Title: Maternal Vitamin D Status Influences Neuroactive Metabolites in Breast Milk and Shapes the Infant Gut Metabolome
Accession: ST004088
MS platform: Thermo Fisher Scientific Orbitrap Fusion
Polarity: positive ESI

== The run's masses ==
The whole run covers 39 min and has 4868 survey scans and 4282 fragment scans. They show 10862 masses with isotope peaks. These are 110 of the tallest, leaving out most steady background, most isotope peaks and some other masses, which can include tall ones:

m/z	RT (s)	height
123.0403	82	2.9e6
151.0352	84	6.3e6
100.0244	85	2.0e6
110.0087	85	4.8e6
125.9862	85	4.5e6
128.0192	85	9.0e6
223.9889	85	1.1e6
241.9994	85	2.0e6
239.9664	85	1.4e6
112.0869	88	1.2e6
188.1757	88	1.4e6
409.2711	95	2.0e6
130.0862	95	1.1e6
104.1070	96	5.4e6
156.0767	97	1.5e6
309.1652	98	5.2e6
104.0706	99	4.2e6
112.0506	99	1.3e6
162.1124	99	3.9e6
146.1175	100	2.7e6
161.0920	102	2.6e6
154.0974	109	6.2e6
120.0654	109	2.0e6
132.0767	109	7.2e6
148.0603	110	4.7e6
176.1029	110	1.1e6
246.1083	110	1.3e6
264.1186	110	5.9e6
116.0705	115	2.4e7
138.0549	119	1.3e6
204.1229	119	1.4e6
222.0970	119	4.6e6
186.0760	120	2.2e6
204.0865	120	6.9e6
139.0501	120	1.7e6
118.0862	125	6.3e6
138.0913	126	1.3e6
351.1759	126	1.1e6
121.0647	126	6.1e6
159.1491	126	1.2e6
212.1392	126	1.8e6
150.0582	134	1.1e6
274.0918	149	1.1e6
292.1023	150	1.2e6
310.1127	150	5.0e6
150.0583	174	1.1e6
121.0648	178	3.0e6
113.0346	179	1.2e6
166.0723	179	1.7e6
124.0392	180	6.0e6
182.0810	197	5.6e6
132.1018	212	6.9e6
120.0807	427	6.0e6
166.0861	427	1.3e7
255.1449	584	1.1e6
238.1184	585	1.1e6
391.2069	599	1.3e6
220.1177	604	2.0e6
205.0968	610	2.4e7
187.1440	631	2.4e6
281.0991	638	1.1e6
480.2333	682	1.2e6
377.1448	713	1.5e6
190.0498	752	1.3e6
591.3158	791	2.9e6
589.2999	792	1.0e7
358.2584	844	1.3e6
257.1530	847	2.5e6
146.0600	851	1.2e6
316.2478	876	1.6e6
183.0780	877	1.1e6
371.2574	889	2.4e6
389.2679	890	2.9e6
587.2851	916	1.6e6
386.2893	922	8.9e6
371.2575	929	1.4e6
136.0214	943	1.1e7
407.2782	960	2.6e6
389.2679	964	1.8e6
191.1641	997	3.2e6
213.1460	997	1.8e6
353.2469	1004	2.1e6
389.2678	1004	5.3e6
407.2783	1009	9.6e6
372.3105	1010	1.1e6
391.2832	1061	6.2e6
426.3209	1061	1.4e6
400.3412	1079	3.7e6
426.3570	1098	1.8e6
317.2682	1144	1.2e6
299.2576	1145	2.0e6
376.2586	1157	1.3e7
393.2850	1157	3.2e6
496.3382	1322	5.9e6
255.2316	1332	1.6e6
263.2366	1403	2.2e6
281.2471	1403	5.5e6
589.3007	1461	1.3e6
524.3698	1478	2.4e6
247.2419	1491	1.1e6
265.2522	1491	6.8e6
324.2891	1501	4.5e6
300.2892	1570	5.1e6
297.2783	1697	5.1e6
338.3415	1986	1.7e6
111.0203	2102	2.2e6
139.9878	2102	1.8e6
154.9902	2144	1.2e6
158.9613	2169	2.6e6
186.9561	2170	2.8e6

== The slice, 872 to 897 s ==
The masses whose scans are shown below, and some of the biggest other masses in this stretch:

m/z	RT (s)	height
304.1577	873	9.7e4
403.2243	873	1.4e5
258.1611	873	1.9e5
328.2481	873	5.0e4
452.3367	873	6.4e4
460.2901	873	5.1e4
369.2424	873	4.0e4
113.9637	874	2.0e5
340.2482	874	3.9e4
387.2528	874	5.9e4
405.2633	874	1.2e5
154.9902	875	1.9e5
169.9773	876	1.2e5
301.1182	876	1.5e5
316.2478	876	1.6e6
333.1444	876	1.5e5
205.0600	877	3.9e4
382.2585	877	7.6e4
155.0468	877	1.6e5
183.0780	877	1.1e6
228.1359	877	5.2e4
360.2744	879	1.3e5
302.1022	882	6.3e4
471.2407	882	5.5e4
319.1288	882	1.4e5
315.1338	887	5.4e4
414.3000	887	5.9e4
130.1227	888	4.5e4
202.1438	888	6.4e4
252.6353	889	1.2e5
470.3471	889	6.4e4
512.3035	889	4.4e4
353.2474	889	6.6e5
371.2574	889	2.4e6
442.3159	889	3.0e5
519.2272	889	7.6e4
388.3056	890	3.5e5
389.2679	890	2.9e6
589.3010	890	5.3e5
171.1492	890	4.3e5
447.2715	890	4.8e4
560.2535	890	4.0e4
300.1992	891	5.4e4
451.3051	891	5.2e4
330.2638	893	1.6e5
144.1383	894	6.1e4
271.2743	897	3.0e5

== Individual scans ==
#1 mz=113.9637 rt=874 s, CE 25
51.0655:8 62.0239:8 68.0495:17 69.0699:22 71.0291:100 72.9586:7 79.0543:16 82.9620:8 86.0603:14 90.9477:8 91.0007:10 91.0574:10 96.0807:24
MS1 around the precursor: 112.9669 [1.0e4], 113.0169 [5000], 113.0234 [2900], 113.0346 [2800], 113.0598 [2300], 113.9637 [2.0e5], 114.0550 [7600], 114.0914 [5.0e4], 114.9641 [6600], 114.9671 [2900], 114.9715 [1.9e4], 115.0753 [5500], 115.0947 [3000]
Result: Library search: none. No confident formula.

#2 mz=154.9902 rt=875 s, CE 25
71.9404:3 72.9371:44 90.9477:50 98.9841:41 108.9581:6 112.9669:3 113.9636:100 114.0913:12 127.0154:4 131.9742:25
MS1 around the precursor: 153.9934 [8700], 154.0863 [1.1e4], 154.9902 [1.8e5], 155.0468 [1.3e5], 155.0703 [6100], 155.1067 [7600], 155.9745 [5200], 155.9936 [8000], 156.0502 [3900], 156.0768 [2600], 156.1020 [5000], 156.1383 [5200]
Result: Reads as inorganic or metal-containing ion.

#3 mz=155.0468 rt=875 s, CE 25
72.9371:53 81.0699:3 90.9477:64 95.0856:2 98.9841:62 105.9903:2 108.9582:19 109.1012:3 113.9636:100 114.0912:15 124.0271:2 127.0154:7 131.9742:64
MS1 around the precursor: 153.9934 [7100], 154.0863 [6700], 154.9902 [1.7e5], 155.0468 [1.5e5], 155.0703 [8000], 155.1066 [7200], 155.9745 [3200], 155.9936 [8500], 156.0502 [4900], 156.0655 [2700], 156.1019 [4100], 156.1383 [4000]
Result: Ion formula probably C4H12O4P+. Possibly formed in the source. Some main peaks are unassigned, so the spectrum may be mixed. The spectrum may be mixed.

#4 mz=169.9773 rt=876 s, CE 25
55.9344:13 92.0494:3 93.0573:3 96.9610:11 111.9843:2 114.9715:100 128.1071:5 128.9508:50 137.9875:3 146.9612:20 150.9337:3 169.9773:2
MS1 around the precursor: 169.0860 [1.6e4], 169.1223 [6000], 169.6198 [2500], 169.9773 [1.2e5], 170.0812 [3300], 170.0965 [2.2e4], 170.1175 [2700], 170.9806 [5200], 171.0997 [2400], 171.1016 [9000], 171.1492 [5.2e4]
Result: Reads as inorganic or metal-containing ion.

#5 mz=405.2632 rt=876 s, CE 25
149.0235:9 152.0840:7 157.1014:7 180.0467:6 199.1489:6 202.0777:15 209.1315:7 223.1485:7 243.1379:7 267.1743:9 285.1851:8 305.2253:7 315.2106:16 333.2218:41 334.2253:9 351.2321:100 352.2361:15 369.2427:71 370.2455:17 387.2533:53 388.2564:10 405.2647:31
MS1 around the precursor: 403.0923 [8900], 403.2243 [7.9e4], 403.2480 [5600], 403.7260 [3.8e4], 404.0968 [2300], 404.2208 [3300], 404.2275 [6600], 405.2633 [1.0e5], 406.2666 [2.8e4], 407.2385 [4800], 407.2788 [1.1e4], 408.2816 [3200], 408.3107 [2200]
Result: Ion C24H37O5+, likely [M+H]+ of C24H36O5; structure open. Class: Steroids and steroid derivatives.
Peak formulas, by exact mass:
405.2647 precursor
387.2533 C24H35O4+ (H2O lost)
369.2427 C24H33O3+ (2 H2O lost)
351.2321 C24H31O2+ (3 H2O lost)
333.2218 C24H29O+
315.2106 C24H27+
305.2253 C23H29+
285.1851 C19H25O2+ (C5H12O3 lost)
243.1379 C16H19O2+ (C8H18O3 lost)
209.1315 C16H17+
199.1489 C15H19+
157.1014 C12H13+
149.0235 C8H5O3+
Structure candidates for C24H36O5 [M+H]+, most likely first:
3alpha,12alpha-Dihydroxy-6-oxo-5beta-chol-7-en-24-oic Acid, CC(CCC(=O)O)C1CCC2C3=CC(=O)C4CC(O)CCC4(C)C3CC(O)C21C (0.24)
2beta,3beta-Dihydroxy-6-oxo-5alpha-chol-7-en-24-oic acid, CC(CCC(=O)O)C1CCC2C3=CC(=O)C4CC(O)C(O)CC4(C)C3CCC21C (0.13)
6,7-diketolithocholic acid, CC(CCC(=O)O)C1CCC2C3C(=O)C(=O)C4CC(O)CCC4(C)C3CCC12C (0.11)
CC(CCC(=O)O)C1CCC2C3C(=CC(=O)C12C)C1(C)CCC(O)CC1CC3O (0.08)
3alpha,11-Dihydroxy-12-oxo-5beta-chol-9(11)-en-24-oic Acid, CC(CCC(=O)O)C1CCC2C3CCC4CC(O)CCC4(C)C3=C(O)C(=O)C12C (0.06)
none of these (0.38)

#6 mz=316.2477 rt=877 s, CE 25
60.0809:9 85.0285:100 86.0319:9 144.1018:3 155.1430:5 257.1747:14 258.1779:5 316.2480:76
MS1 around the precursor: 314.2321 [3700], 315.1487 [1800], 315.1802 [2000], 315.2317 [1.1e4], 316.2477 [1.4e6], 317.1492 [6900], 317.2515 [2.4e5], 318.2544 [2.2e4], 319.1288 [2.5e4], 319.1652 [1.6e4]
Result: CAR 10:0, C17H33NO4, [M+H]+ (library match). Compound class: acylcarnitine.
Peak formulas, by exact mass:
316.2480 precursor
257.1747 C14H25O4+ (C3H9N lost)
155.1430 C10H19O+ (C7H15NO3 lost)
144.1018 C7H14NO2+ (C10H20O2 lost)
85.0285 C4H5O2+
60.0809 C3H10N+

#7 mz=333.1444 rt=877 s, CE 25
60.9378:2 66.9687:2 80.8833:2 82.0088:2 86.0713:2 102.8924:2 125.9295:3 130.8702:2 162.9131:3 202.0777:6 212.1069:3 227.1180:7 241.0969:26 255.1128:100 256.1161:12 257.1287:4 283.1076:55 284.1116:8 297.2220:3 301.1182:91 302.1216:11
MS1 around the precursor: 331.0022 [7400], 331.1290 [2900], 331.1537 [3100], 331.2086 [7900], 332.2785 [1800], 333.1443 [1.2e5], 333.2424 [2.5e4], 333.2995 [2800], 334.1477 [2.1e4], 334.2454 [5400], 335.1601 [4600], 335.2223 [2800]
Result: Ion C17H21N2O5+, likely [M+H]+ of C17H20N2O5; structure open.
Peak formulas, by exact mass:
301.1182 C16H17N2O4+ (CH4O lost)
283.1076 C16H15N2O3+
255.1128 C15H15N2O2+ (C2H6O3 lost)
241.0969 C14H13N2O2+ (C3H8O3 lost)
227.1180 C14H15N2O+ (C3H6O4 lost)

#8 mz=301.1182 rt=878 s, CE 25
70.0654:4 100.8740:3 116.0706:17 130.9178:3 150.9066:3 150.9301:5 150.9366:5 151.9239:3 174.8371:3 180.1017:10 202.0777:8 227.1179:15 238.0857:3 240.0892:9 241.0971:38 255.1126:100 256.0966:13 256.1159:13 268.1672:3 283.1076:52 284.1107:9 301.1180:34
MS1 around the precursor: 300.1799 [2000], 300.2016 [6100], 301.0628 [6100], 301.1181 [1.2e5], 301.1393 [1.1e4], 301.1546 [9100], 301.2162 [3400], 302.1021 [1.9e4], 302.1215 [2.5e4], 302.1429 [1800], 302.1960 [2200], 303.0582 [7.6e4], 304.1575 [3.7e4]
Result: Comes out with scan 7, which has this ion among its fragments, so it may be a piece broken off in the ion source. Going by this scan only: The ion is C16H17N2O4+.
Peak formulas, by exact mass:
301.1180 precursor
283.1076 C16H15N2O3+ (H2O lost)
256.0966 C15H14NO3+ (CH3NO lost)
255.1126 C15H15N2O2+ (CH2O2 lost)
241.0971 C14H13N2O2+ (C2H4O2 lost)
227.1179 C14H15N2O+ (C2H2O3 lost)
180.1017 C10H14NO2+ (C6H3NO2 lost)
116.0706 C5H10NO2+ (C11H7NO2 lost)

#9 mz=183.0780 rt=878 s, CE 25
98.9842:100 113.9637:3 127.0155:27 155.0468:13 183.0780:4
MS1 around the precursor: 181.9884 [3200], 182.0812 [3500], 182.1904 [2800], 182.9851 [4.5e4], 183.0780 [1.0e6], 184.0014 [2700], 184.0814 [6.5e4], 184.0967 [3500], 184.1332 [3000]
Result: C6H15O4P, seen as [M+H]+; assigned to Triethyl phosphate, CCOP(=O)(OCC)OCC. Class: Organic phosphoric acids and derivatives.
Peak formulas, by exact mass:
183.0780 precursor
155.0468 C4H12O4P+ (C2H4 lost)
127.0155 C2H8O4P+ (C4H8 lost)
98.9842 H4O4P+ (C6H12 lost)
Structure candidates for C6H15O4P [M+H]+, most likely first:
Triethyl phosphate, CCOP(=O)(OCC)OCC (0.98)
none of these (0.02)

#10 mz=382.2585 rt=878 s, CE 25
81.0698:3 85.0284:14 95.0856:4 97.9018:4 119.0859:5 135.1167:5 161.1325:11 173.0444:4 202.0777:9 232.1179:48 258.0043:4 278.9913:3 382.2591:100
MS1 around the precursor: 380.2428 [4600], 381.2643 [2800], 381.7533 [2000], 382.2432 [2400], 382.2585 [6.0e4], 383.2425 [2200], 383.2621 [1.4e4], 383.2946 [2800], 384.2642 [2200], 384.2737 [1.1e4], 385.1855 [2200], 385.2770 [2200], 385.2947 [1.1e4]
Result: Ion C21H36NO5+, likely [M+H]+ of C21H35NO5; structure open.
Peak formulas, by exact mass:
382.2591 precursor
232.1179 C10H18NO5+ (C11H18 lost)
173.0444 C7H9O5+
161.1325 C12H17+
135.1167 C10H15+
119.0859 C9H11+
95.0856 C7H11+
85.0284 C4H5O2+
81.0698 C6H9+

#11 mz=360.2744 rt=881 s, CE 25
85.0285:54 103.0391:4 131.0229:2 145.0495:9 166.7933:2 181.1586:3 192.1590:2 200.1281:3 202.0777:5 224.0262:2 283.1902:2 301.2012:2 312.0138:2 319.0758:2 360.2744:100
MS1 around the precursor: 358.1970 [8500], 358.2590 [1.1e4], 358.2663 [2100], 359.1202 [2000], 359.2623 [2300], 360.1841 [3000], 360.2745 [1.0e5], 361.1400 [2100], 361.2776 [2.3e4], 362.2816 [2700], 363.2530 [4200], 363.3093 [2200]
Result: The ion is C19H38NO5+. Class: Fatty Acyls.
Peak formulas, by exact mass:
360.2744 precursor
301.2012 C16H29O5+ (C3H9N lost)
283.1902 C16H27O4+
200.1281 C10H18NO3+ (C9H20O2 lost)
181.1586 C12H21O+ (C7H17NO4 lost)
145.0495 C6H9O4+
103.0391 C4H7O3+
85.0285 C4H5O2+

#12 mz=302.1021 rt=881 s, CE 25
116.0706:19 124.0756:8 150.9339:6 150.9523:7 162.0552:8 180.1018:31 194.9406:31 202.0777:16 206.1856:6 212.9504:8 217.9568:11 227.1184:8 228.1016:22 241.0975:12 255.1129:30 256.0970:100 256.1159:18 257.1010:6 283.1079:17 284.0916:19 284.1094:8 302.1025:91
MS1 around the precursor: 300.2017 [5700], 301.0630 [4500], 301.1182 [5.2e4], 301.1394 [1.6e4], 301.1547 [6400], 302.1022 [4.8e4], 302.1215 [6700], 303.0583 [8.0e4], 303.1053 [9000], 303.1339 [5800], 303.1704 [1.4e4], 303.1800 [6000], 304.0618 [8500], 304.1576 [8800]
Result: Ion formula probably C16H16NO5+. This scan alone may not settle the call.

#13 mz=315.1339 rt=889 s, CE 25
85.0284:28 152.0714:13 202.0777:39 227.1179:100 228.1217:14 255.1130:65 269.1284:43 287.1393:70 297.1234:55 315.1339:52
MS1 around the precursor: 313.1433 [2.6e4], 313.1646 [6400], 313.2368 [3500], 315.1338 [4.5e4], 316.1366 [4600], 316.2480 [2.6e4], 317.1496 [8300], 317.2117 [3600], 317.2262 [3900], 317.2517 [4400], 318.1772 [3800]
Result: Ion C17H19N2O4+, likely [M+H]+ of C17H18N2O4; structure open.
Peak formulas, by exact mass:
315.1339 precursor
297.1234 C17H17N2O3+ (H2O lost)
287.1393 C16H19N2O3+ (CO lost)
269.1284 C16H17N2O2+ (CH2O2 lost)
255.1130 C15H15N2O2+ (C2H4O2 lost)
227.1179 C14H15N2O+ (C3H4O3 lost)
152.0714 C8H10NO2+ (C9H9NO2 lost)
85.0284 C4H5O2+

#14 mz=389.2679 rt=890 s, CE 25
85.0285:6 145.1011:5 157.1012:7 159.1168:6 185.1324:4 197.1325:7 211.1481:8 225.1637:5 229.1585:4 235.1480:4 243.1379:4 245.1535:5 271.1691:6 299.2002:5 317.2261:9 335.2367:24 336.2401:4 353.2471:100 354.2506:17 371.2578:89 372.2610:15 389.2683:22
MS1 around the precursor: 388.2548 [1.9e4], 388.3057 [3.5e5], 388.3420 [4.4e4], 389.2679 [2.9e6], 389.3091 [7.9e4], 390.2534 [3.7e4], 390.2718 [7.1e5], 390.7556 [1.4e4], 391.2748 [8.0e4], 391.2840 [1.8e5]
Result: The ion is C24H37O4+. Class: Steroids and steroid derivatives.
Peak formulas, by exact mass:
389.2683 precursor
371.2578 C24H35O3+ (H2O lost)
353.2471 C24H33O2+ (2 H2O lost)
335.2367 C24H31O+ (3 H2O lost)
317.2261 C24H29+
299.2002 C20H27O2+ (C4H10O2 lost)
271.1691 C18H23O2+ (C6H14O2 lost)
245.1535 C16H21O2+ (C8H16O2 lost)
229.1585 C16H21O+ (C8H16O3 lost)
225.1637 C17H21+ (C7H16O4 lost)
211.1481 C16H19+ (C8H18O4 lost)
197.1325 C15H17+ (C9H20O4 lost)
159.1168 C12H15+
157.1012 C12H13+
145.1011 C11H13+
85.0285 C4H5O2+

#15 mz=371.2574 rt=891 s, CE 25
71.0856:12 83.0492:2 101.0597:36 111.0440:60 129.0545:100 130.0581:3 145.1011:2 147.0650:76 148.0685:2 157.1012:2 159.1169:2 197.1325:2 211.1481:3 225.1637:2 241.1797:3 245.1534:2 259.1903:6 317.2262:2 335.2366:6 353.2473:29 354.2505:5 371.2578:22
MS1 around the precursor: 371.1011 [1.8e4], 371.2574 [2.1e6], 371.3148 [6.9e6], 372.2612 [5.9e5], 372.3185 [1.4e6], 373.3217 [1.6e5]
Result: Appears at about the same time as scan 14, and the two masses fit one molecule, C24H36O4, as [M+H]+ there and [M+H-H2O]+ here. So this ion is probably C24H35O3+.
Peak formulas, by exact mass:
371.2578 precursor
353.2473 C24H33O2+ (H2O lost)
335.2366 C24H31O+ (2 H2O lost)
129.0545 C6H9O3+
111.0440 C6H7O2+
101.0597 C5H9O2+
71.0856 C5H11+

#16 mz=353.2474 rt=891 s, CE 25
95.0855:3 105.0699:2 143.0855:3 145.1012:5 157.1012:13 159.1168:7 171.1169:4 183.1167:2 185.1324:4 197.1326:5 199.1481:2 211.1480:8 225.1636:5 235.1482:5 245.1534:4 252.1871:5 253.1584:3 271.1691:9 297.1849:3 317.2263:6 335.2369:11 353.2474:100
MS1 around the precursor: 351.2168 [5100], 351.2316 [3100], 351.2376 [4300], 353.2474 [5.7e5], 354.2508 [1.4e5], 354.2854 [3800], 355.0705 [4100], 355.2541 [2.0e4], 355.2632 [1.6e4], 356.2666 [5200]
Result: Elutes with scan 14, and the two masses fit one molecule, C24H36O4, as [M+H]+ there and [M+H-2H2O]+ here. So this ion is probably C24H33O2+.
Peak formulas, by exact mass:
353.2474 precursor
335.2369 C24H31O+ (H2O lost)
317.2263 C24H29+ (2 H2O lost)
297.1849 C20H25O2+ (C4H8 lost)
271.1691 C18H23O2+ (C6H10 lost)
253.1584 C18H21O+ (C6H12O lost)
252.1871 C19H24+•
245.1534 C16H21O2+ (C8H12 lost)
235.1482 C18H19+ (C6H14O2 lost)
225.1636 C17H21+ (C7H12O2 lost)
211.1480 C16H19+ (C8H14O2 lost)
199.1481 C15H19+ (C9H14O2 lost)
197.1326 C15H17+ (C9H16O2 lost)
185.1324 C14H17+ (C10H16O2 lost)
183.1167 C14H15+ (C10H18O2 lost)
171.1169 C13H15+ (C11H18O2 lost)
159.1168 C12H15+ (C12H18O2 lost)
157.1012 C12H13+ (C12H20O2 lost)
145.1012 C11H13+
143.0855 C11H11+
105.0699 C8H9+
95.0855 C7H11+

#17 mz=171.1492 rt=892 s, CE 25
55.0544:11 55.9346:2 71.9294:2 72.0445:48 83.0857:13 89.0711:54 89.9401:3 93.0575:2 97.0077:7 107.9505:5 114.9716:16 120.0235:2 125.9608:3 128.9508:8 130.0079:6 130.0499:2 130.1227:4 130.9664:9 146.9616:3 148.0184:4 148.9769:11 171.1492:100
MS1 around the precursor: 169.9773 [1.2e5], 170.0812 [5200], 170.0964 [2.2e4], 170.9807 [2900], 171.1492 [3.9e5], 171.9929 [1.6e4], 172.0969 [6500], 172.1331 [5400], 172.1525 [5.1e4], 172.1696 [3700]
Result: Ion C9H19N2O+, likely [M+H]+ of C9H18N2O; structure open.
Peak formulas, by exact mass:
171.1492 precursor
130.1227 C7H16NO+ (C2H3N lost)
89.0711 C3H9N2O+ (C6H10 lost)
83.0857 C6H11+ (C3H8N2O lost)
72.0445 C3H6NO+ (C6H13N lost)
55.0544 C4H7+ (C5H12N2O lost)
Structure candidates for C9H18N2O [M+H]+, most likely first:
3-Cyclohexyl-1,1-dimethylurea, CN(C)C(=O)NC1CCCCC1 (0.18)
none of these (0.82)

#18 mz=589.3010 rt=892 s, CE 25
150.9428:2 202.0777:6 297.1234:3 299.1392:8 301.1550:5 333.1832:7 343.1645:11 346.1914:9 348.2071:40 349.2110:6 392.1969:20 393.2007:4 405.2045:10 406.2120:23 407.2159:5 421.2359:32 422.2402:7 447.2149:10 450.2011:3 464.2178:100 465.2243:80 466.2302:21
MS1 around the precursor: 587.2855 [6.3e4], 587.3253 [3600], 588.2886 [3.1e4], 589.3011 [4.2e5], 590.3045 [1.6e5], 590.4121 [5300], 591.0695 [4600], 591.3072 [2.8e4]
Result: Ion C33H41N4O6+, likely [M+H]+ of C33H40N4O6; structure open. Class: Tetrapyrroles and derivatives.
Peak formulas, by exact mass:
465.2243 C26H31N3O5+•
464.2178 C26H30N3O5+ (C7H11NO lost)
406.2120 C24H28N3O3+ (C9H13NO3 lost)
392.1969 C23H26N3O3+ (C10H15NO3 lost)
348.2071 C22H26N3O+
346.1914 C22H24N3O+
343.1645 C19H23N2O4+
301.1550 C17H21N2O3+
299.1392 C17H19N2O3+
Structure candidates for C33H40N4O6 [M+H]+, most likely first:
CC=C1C(=CC2=NC(=Cc3[nH]c(CC4NC(=O)C(CC)=C4C)c(C)c3CCC(=O)O)C(CCC(=O)O)=C2C)NC(=O)C1C (in silico) (0.13)
none of these (0.87)

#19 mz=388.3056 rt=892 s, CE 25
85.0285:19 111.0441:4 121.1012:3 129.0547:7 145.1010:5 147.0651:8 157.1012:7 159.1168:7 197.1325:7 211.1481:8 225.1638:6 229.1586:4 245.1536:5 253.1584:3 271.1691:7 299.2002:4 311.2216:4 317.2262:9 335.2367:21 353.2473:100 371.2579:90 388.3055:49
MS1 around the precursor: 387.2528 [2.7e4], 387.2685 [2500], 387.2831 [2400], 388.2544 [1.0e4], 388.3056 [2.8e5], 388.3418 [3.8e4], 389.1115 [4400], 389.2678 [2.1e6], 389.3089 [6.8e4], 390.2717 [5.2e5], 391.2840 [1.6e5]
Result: Ion formula probably C21H42NO5+. The call may need more than this one scan. Some main peaks are unassigned, so the spectrum may be mixed.

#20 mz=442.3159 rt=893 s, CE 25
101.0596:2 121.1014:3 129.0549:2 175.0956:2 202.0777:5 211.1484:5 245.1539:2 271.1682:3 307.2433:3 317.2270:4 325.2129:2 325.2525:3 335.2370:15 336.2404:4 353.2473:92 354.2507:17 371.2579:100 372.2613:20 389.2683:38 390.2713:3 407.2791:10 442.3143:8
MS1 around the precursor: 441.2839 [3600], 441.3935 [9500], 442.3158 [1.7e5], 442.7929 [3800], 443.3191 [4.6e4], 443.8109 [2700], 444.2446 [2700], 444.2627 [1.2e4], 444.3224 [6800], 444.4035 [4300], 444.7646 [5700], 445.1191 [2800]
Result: [M+NH4]+ of C24H40O6; probably CC(CCC(=O)O)C1CCC2C3C(O)C(O)C4CC(O)CCC4(C)C3CC(O)C12C or a near isomer. Class: Steroids and steroid derivatives.
Peak formulas, by exact mass:
442.3143 precursor
407.2791 C24H39O5+ (H2O + NH3 lost)
389.2683 C24H37O4+ (2 H2O + NH3 lost)
371.2579 C24H35O3+
353.2473 C24H33O2+
211.1484 C16H19+
Structure candidates for C24H40O6 [M+NH4]+, most likely first:
CC(CCC(=O)O)C1CCC2C3C(O)C(O)C4CC(O)CCC4(C)C3CC(O)C12C (0.48)
CC(CCC(=O)O)C1CCC2C3C(O)CC4(O)CC(O)CCC4(C)C3CC(O)C12C (0.04)
2b-Hydroxycholate, CC(CCC(=O)O)C1CCC2C3C(O)CC4CC(O)C(O)CC4(C)C3CC(O)C12C (0.03)
none of these (0.45)

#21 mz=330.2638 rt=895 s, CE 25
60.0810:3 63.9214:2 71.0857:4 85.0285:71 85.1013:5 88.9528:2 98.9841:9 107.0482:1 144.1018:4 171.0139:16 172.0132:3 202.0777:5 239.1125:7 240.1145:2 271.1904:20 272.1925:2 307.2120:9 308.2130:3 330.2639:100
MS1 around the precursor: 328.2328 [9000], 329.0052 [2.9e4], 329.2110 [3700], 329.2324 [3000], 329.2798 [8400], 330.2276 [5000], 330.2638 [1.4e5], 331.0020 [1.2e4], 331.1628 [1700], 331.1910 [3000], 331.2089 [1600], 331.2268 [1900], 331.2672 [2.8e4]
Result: Level 3: CAR 11:0 | C18H35NO4 | [M+H]+. Branching and the place of the chain on the backbone are not determined.
Peak formulas, by exact mass:
330.2639 precursor
271.1904 C15H27O4+ (C3H9N lost)
144.1018 C7H14NO2+ (C11H22O2 lost)
85.1013 C6H13+
85.0285 C4H5O2+
71.0857 C5H11+
60.0810 C3H10N+

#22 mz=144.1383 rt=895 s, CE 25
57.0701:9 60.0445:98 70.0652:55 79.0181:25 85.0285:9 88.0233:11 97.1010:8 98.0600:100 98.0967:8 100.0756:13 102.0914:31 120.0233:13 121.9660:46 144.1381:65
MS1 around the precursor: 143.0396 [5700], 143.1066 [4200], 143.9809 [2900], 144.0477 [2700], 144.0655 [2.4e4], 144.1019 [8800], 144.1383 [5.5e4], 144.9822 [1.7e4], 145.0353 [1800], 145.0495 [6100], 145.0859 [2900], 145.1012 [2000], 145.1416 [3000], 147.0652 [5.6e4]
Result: Ion C8H18NO+, likely [M+H]+ of C8H17NO; structure open.
Peak formulas, by exact mass:
144.1381 precursor
102.0914 C5H12NO+ (C3H6 lost)
100.0756 C5H10NO+ (C3H8 lost)
98.0967 C6H12N+ (C2H6O lost)
97.1010 C7H13+ (CH5NO lost)
70.0652 C4H8N+ (C4H10O lost)
60.0445 C2H6NO+ (C6H12 lost)
57.0701 C4H9+ (C4H9NO lost)
Structure candidates for C8H17NO [M+H]+, most likely first:
N-hexylacetamide, CCCCCCNC(C)=O (0.28)
none of these (0.72)

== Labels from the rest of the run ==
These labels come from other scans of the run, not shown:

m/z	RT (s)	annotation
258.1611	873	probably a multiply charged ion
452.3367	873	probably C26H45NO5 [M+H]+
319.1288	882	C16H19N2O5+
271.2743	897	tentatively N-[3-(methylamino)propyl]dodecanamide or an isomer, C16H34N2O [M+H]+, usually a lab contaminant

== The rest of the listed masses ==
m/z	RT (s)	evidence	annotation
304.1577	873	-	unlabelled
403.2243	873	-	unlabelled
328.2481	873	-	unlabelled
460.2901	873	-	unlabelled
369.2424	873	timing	probably [M+H-2H2O]+ of the molecule that gives 405.2633 (C24H36O5)
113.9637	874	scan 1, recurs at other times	unlabelled (perhaps background, or a peak's tail)
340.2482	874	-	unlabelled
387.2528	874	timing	probably [M+H-H2O]+ of the molecule that gives 405.2633 (C24H36O5)
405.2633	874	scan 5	probably C24H36O5 [M+H]+
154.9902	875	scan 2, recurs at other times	probably an inorganic or metal-containing ion (perhaps background, or a peak's tail)
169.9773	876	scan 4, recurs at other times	probably an inorganic or metal-containing ion (perhaps background, or a peak's tail)
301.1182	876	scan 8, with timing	C16H17N2O4+, probably an in-source fragment of the molecule that gives 333.1444 (C17H20N2O5)
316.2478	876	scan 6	putatively CAR 10:0, C17H33NO4 [M+H]+
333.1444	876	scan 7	probably C17H20N2O5 [M+H]+
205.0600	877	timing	probably [M+Na]+ of the molecule that gives 183.0780 (Triethyl phosphate), usually a lab contaminant
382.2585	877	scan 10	probably C21H35NO5 [M+H]+
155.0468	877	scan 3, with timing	C4H12O4P+, probably an in-source fragment of the molecule that gives 183.0780 (Triethyl phosphate), usually a lab contaminant
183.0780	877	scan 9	Triethyl phosphate, C6H15O4P [M+H]+, usually a lab contaminant
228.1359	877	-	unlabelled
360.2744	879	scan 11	C19H38NO5+
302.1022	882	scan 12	tentatively C16H16NO5+
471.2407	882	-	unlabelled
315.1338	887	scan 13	probably C17H18N2O4 [M+H]+
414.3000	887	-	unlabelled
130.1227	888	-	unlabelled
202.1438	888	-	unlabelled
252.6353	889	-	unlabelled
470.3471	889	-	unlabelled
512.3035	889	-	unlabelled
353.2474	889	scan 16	C24H33O2+
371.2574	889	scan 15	C24H35O3+
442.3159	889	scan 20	likely CC(CCC(=O)O)C1CCC2C3C(O)C(O)C4CC(O)CCC4(C)C3CC(O)C12C or an isomer, C24H40O6 [M+NH4]+
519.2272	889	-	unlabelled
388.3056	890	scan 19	tentatively C21H42NO5+ (the spectrum may be mixed)
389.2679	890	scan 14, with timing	probably [M+H-2H2O]+ of the molecule that gives 442.3159 (C24H40O6)
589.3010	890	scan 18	probably C33H40N4O6 [M+H]+
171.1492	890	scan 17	probably C9H18N2O [M+H]+
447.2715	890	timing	probably [M+Na]+ of the molecule that gives 442.3159 (C24H40O6)
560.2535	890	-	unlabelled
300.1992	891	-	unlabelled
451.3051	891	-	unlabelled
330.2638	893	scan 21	CAR 11:0, C18H35NO4 [M+H]+
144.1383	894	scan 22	probably C8H17NO [M+H]+

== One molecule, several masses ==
- At 874 s, 3 masses probably come from one molecule, C24H36O5: 405.2633 [M+H]+, 387.2528 [M+H-H2O]+ and 369.2424 [M+H-2H2O]+.
- At 876 s, 2 masses probably come from one molecule, C17H20N2O5: 333.1444 [M+H]+ and 301.1182 fragment.
- At 877 s, 3 masses probably come from one molecule, Triethyl phosphate (C6H15O4P), usually a lab contaminant: 183.0780 [M+H]+, 205.0600 [M+Na]+ and 155.0468 fragment.
- At 889 s, 3 masses probably come from one molecule, likely CC(CCC(=O)O)C1CCC2C3C(O)C(O)C4CC(O)CCC4(C)C3CC(O)C12C or an isomer (C24H40O6): 442.3159 [M+NH4]+, 447.2715 [M+Na]+ and 389.2679 [M+H-2H2O]+.